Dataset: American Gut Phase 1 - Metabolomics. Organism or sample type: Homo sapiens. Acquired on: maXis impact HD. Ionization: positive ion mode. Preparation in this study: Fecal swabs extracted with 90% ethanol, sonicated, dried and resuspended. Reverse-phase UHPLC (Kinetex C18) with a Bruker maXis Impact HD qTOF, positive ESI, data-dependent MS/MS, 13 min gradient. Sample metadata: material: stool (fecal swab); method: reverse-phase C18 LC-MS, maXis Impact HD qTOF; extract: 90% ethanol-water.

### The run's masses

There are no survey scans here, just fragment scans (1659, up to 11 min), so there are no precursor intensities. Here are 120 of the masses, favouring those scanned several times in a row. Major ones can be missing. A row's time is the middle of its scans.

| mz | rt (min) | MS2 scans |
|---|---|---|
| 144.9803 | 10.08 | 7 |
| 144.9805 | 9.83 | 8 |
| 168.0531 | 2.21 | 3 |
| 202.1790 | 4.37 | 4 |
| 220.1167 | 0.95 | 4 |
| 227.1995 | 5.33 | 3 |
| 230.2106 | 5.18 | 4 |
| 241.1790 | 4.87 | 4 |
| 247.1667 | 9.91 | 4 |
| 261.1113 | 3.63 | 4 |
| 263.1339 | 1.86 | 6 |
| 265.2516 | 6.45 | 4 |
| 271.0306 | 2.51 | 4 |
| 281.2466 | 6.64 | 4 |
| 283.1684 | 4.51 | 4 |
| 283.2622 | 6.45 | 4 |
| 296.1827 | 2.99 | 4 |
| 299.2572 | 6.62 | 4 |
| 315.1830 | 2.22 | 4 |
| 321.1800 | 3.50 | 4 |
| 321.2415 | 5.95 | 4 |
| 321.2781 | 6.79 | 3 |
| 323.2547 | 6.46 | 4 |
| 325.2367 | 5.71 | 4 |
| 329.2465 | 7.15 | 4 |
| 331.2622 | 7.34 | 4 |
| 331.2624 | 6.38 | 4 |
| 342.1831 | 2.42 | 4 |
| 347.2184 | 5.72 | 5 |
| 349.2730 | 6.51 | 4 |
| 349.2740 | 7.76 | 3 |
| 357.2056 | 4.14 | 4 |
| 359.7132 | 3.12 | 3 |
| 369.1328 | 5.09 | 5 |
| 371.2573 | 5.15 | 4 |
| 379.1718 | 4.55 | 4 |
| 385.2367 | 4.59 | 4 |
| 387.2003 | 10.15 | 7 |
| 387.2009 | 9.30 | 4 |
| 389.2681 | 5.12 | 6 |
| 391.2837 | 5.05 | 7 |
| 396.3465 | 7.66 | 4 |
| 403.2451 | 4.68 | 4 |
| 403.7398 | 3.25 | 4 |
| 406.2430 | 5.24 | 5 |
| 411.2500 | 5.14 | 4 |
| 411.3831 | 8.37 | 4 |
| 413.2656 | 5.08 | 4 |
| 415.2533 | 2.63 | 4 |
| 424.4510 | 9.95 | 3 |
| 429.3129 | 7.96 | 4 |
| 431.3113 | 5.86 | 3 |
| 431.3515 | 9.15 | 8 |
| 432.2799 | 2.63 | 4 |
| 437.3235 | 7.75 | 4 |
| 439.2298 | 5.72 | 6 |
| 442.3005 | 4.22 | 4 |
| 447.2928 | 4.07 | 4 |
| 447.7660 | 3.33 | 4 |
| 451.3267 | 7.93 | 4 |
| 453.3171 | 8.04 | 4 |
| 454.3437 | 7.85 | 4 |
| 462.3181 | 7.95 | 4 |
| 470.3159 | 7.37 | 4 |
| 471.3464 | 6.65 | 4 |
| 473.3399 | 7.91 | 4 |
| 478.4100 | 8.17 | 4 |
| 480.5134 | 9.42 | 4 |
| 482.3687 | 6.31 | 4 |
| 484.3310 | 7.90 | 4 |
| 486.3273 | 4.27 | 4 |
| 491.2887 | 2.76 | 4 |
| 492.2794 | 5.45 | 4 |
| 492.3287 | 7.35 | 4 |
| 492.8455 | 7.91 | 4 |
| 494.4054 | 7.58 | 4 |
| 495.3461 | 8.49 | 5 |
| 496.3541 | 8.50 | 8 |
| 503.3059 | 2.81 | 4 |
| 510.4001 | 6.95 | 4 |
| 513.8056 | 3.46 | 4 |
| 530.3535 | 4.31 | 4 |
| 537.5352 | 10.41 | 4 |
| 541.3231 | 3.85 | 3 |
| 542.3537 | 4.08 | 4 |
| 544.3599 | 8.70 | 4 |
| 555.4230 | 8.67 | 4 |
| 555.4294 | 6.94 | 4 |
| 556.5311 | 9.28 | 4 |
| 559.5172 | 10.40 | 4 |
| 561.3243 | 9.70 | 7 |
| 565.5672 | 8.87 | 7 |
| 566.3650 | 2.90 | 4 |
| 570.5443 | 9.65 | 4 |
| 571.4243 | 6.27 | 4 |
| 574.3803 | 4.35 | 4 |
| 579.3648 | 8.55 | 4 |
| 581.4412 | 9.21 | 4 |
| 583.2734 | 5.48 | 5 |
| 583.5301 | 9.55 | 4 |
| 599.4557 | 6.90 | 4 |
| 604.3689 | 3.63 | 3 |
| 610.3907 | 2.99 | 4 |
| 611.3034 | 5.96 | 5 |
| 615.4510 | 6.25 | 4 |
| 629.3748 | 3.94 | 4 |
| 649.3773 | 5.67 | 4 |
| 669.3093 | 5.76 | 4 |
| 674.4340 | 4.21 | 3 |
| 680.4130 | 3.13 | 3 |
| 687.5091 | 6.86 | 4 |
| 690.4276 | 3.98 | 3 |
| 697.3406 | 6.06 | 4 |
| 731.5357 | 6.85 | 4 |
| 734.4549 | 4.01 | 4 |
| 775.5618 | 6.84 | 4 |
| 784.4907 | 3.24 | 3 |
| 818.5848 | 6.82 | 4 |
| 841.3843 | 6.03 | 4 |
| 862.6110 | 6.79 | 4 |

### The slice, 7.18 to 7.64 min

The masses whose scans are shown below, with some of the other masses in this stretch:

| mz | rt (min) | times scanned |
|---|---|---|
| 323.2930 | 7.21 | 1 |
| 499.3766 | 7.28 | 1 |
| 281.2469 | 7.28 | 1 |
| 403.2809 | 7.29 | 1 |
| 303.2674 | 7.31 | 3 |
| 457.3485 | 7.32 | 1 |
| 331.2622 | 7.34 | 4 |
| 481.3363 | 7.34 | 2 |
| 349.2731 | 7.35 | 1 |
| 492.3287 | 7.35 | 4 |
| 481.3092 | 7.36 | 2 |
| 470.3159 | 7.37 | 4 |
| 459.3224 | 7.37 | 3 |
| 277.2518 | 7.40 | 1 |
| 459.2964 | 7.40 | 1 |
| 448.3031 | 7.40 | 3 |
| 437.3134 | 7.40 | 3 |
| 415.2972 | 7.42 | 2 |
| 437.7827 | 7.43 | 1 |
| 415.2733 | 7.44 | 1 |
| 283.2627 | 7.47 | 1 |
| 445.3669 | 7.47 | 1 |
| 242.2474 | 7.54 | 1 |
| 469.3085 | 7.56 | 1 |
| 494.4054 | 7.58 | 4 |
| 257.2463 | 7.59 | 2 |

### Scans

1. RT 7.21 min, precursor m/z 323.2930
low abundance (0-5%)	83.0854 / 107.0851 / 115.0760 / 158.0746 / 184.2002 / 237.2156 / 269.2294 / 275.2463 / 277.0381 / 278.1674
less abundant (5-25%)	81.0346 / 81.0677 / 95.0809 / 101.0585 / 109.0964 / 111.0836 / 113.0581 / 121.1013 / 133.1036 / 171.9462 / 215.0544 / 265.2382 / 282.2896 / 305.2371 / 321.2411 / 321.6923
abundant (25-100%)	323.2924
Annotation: Ion formula C21H39O2+; adduct and structure open. This scan alone may not settle the call.

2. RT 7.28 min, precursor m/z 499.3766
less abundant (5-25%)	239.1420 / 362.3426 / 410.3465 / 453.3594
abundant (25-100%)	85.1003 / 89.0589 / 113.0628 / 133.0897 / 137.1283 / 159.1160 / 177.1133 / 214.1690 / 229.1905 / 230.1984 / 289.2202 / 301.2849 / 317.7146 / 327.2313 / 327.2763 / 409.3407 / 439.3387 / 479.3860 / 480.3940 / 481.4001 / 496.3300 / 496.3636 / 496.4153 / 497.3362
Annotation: Ion formula probably C32H51O4+. This scan alone may not settle the call. Much of the strong signal is not assigned to this ion.

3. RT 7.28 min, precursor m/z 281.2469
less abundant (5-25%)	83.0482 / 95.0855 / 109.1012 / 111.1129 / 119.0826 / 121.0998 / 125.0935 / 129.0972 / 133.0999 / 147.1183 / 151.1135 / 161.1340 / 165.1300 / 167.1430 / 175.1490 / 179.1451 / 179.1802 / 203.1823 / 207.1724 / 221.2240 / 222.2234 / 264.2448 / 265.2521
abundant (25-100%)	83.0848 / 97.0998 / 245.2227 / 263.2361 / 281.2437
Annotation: Ion formula C18H33O2+; adduct and structure open. This scan alone may not settle the call. Confidence 0.98.
Peak assignments:
m/z 83.0482 C5H7O+
m/z 83.0848 C6H11+
m/z 95.0855 C7H11+
m/z 109.1012 C8H13+
m/z 133.0999 C10H13+
m/z 167.1430 C11H19O+
m/z 179.1802 C13H23+
m/z 263.2361 C18H31O+ loss of H2O
m/z 281.2437 C18H33O2+ precursor

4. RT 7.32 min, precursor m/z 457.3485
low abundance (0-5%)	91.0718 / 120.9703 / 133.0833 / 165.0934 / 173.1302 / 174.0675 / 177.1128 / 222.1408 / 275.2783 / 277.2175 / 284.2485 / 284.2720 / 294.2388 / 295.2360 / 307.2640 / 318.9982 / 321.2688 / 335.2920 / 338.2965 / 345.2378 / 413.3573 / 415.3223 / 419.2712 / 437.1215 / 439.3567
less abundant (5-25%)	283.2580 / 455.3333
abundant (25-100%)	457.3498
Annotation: Ion formula probably C24H50NaO6+. Another ion of the same compound would help confirm this.

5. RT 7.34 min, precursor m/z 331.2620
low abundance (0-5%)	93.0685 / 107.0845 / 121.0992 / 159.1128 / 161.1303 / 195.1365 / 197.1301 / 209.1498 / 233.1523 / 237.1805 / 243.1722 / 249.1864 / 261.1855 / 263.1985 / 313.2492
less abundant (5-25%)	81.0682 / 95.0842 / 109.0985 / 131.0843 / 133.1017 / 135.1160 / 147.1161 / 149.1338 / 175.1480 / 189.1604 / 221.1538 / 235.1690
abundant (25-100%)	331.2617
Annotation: Ion formula C22H35O2+; adduct and structure open.

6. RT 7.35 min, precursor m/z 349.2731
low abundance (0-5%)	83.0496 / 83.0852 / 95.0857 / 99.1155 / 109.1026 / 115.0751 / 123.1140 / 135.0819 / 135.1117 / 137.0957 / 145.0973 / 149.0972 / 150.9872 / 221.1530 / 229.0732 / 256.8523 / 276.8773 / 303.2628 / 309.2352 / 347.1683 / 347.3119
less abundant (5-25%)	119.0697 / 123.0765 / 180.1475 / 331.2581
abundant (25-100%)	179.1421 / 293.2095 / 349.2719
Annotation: Ion formula C22H37O3+; adduct and structure open. Confidence 0.97.
Possible structures for C22H36O3 [M+H]+ (probability):
CCCC=Cc1oc(CCCCCCCCCCC(=O)O)c(C)c1C 0.21
12,15-Epoxy-13,14-dimethyleicosa-10,12,14-trienoic acid, CCCCCc1oc(C=CCCCCCCCCC(=O)O)c(C)c1C 0.19
something else 0.60
Peak assignments:
m/z 83.0496 C5H7O+
m/z 83.0852 C6H11+
m/z 95.0857 C7H11+
m/z 115.0751 C6H11O2+
m/z 119.0697 C5H11O3+
m/z 137.0957 C9H13O+
m/z 179.1421 C12H19O+
m/z 221.1530 C14H21O2+
m/z 293.2095 C18H29O3+ loss of C4H8
m/z 349.2719 C22H37O3+ precursor

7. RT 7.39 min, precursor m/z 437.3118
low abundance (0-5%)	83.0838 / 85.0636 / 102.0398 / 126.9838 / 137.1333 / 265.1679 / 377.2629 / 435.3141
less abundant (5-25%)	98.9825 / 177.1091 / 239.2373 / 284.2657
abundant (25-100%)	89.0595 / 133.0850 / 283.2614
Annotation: Ion formula probably C22H45O8+. This scan alone may not settle the call. Confidence 0.77.
Peak assignments:
m/z 85.0636 C5H9O+
m/z 89.0595 C4H9O2+
m/z 133.0850 C6H13O3+
m/z 239.2373 C16H31O+
m/z 283.2614 C18H35O2+

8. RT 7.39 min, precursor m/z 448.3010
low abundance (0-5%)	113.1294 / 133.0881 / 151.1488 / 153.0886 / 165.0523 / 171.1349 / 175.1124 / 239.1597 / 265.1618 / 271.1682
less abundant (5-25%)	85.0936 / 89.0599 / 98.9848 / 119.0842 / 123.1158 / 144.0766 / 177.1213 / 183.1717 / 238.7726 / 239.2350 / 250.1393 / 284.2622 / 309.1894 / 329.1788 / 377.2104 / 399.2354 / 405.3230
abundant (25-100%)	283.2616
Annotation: Low-mass fragments fit 123.1158 C9H15+, 89.0599 C4H9O2+. Formula: undetermined. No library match.

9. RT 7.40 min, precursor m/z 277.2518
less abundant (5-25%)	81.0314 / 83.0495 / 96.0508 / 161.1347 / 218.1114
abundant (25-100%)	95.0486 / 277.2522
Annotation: Ion formula probably C19H33O+. This scan alone may not settle the call. Confidence 0.86.
Possible structures (probability):
nonadeca-10,13,16-trien-2-one, CCC=CCC=CCC=CCCCCCCCC(C)=O as [M+H]+ 0.10
C=CCCCCCCCC(O)C1CC(O)C(CCCCC)O1 as [M+H-2H2O]+ 0.08
1-decoxy-4-propan-2-ylbenzene, CCCCCCCCCCOc1ccc(C(C)C)cc1 as [M+H]+ 0.03
something else 0.79
Peak assignments:
m/z 83.0495 C5H7O+
m/z 95.0486 C6H7O+
m/z 277.2522 C19H33O+ precursor

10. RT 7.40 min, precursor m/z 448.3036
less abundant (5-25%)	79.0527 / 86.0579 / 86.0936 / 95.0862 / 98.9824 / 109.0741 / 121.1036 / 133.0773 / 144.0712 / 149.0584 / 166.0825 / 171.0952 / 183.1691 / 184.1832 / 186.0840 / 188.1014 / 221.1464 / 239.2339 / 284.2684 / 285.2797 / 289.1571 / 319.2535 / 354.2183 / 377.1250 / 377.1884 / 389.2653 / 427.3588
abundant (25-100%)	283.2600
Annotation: Ion formula C26H42NO5+; adduct and structure open. This scan alone may not settle the call. Much of the strong signal is not assigned to this ion.

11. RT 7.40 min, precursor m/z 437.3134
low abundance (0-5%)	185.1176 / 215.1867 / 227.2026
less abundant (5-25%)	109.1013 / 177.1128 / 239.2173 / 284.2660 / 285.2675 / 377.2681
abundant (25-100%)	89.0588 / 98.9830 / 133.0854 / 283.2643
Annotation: Ion formula probably C28H41N2O2+. This scan alone may not settle the call. Confidence 0.82.
Peak assignments:
m/z 109.1013 C8H13+
m/z 283.2643 C18H35O2+

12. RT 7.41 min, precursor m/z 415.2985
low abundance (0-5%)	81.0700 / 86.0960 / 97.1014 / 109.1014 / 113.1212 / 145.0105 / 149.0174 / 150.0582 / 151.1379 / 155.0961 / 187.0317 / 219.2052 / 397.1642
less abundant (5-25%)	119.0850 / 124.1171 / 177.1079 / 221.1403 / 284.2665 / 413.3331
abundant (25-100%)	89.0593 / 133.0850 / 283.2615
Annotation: Low-mass fragments fit 119.0850 C9H11+, 89.0593 C4H9O2+. Formula: undetermined. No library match.

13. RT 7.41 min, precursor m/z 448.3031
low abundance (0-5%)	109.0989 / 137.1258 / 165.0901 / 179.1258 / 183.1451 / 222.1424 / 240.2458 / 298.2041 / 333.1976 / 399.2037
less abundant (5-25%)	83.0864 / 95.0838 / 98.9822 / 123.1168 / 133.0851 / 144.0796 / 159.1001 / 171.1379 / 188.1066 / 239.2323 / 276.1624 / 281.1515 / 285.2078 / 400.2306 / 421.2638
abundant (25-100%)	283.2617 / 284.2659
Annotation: Ion formula probably C26H42NO5+. This scan alone may not settle the call. Confidence 0.89.
Peak assignments:
m/z 83.0864 C6H11+
m/z 123.1168 C9H15+
m/z 144.0796 C10H10N+
m/z 165.0901 C10H13O2+
m/z 171.1379 C10H19O2+
m/z 188.1066 C12H14NO+
m/z 283.2617 C18H35O2+

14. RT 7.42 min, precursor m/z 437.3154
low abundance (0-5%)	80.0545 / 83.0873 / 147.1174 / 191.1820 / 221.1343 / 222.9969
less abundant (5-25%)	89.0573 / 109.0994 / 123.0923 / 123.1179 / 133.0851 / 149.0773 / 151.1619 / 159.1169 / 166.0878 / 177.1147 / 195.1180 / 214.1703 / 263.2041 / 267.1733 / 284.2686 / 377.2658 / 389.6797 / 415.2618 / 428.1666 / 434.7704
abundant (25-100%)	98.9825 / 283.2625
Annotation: Ion formula probably C28H41N2O2+. This scan alone may not settle the call.

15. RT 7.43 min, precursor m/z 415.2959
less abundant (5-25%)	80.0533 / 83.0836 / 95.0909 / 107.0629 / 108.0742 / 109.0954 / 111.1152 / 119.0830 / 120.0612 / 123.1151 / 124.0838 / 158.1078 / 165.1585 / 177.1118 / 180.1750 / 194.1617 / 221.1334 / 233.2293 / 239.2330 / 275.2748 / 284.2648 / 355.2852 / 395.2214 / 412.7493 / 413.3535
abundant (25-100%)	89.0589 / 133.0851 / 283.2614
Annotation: Low-mass fragments fit 89.0589 C4H9O2+. Formula: undetermined. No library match.

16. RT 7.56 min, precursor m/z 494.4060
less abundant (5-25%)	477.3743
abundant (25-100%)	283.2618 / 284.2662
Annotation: Ion formula C26H56NO7+; adduct and structure open. Much of the strong signal is not assigned to this ion.

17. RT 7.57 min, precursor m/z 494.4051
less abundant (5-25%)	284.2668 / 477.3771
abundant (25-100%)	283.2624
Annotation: Ion formula C26H56NO7+; adduct and structure open. Much of the strong signal is not assigned to this ion.

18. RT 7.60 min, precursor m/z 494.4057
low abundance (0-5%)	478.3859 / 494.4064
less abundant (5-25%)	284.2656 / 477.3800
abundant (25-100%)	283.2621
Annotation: Ion formula C26H56NO7+; adduct and structure open. Much of the strong signal is not assigned to this ion.

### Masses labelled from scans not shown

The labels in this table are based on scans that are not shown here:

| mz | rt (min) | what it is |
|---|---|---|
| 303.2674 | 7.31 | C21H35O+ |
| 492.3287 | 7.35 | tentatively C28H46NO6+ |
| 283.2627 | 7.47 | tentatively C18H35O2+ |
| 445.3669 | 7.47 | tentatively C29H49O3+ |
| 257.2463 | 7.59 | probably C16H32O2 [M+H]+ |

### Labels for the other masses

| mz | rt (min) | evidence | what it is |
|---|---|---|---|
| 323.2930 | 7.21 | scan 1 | probably C21H39O2+ |
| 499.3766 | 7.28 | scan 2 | tentatively C32H51O4+ (the spectrum may be mixed) |
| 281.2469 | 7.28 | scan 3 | probably C18H33O2+ |
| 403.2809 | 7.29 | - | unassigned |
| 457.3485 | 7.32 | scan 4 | tentatively C24H50NaO6+ |
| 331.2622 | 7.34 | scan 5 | probably C22H35O2+ |
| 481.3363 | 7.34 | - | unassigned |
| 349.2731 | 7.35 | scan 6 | C22H37O3+ |
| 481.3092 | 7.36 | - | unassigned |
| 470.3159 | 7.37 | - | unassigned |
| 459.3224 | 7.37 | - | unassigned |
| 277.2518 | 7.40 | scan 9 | tentatively C19H33O+ |
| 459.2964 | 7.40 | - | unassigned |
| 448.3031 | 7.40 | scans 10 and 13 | probably C26H42NO5+ (the spectrum may be mixed) |
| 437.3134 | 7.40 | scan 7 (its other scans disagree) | tentatively C22H45O8+ |
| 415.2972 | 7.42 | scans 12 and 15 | unassigned |
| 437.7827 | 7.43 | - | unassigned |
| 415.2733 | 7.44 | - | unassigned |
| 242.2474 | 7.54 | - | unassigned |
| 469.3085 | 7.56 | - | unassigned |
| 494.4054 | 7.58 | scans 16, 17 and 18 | probably C26H56NO7+ (the spectrum may be mixed) |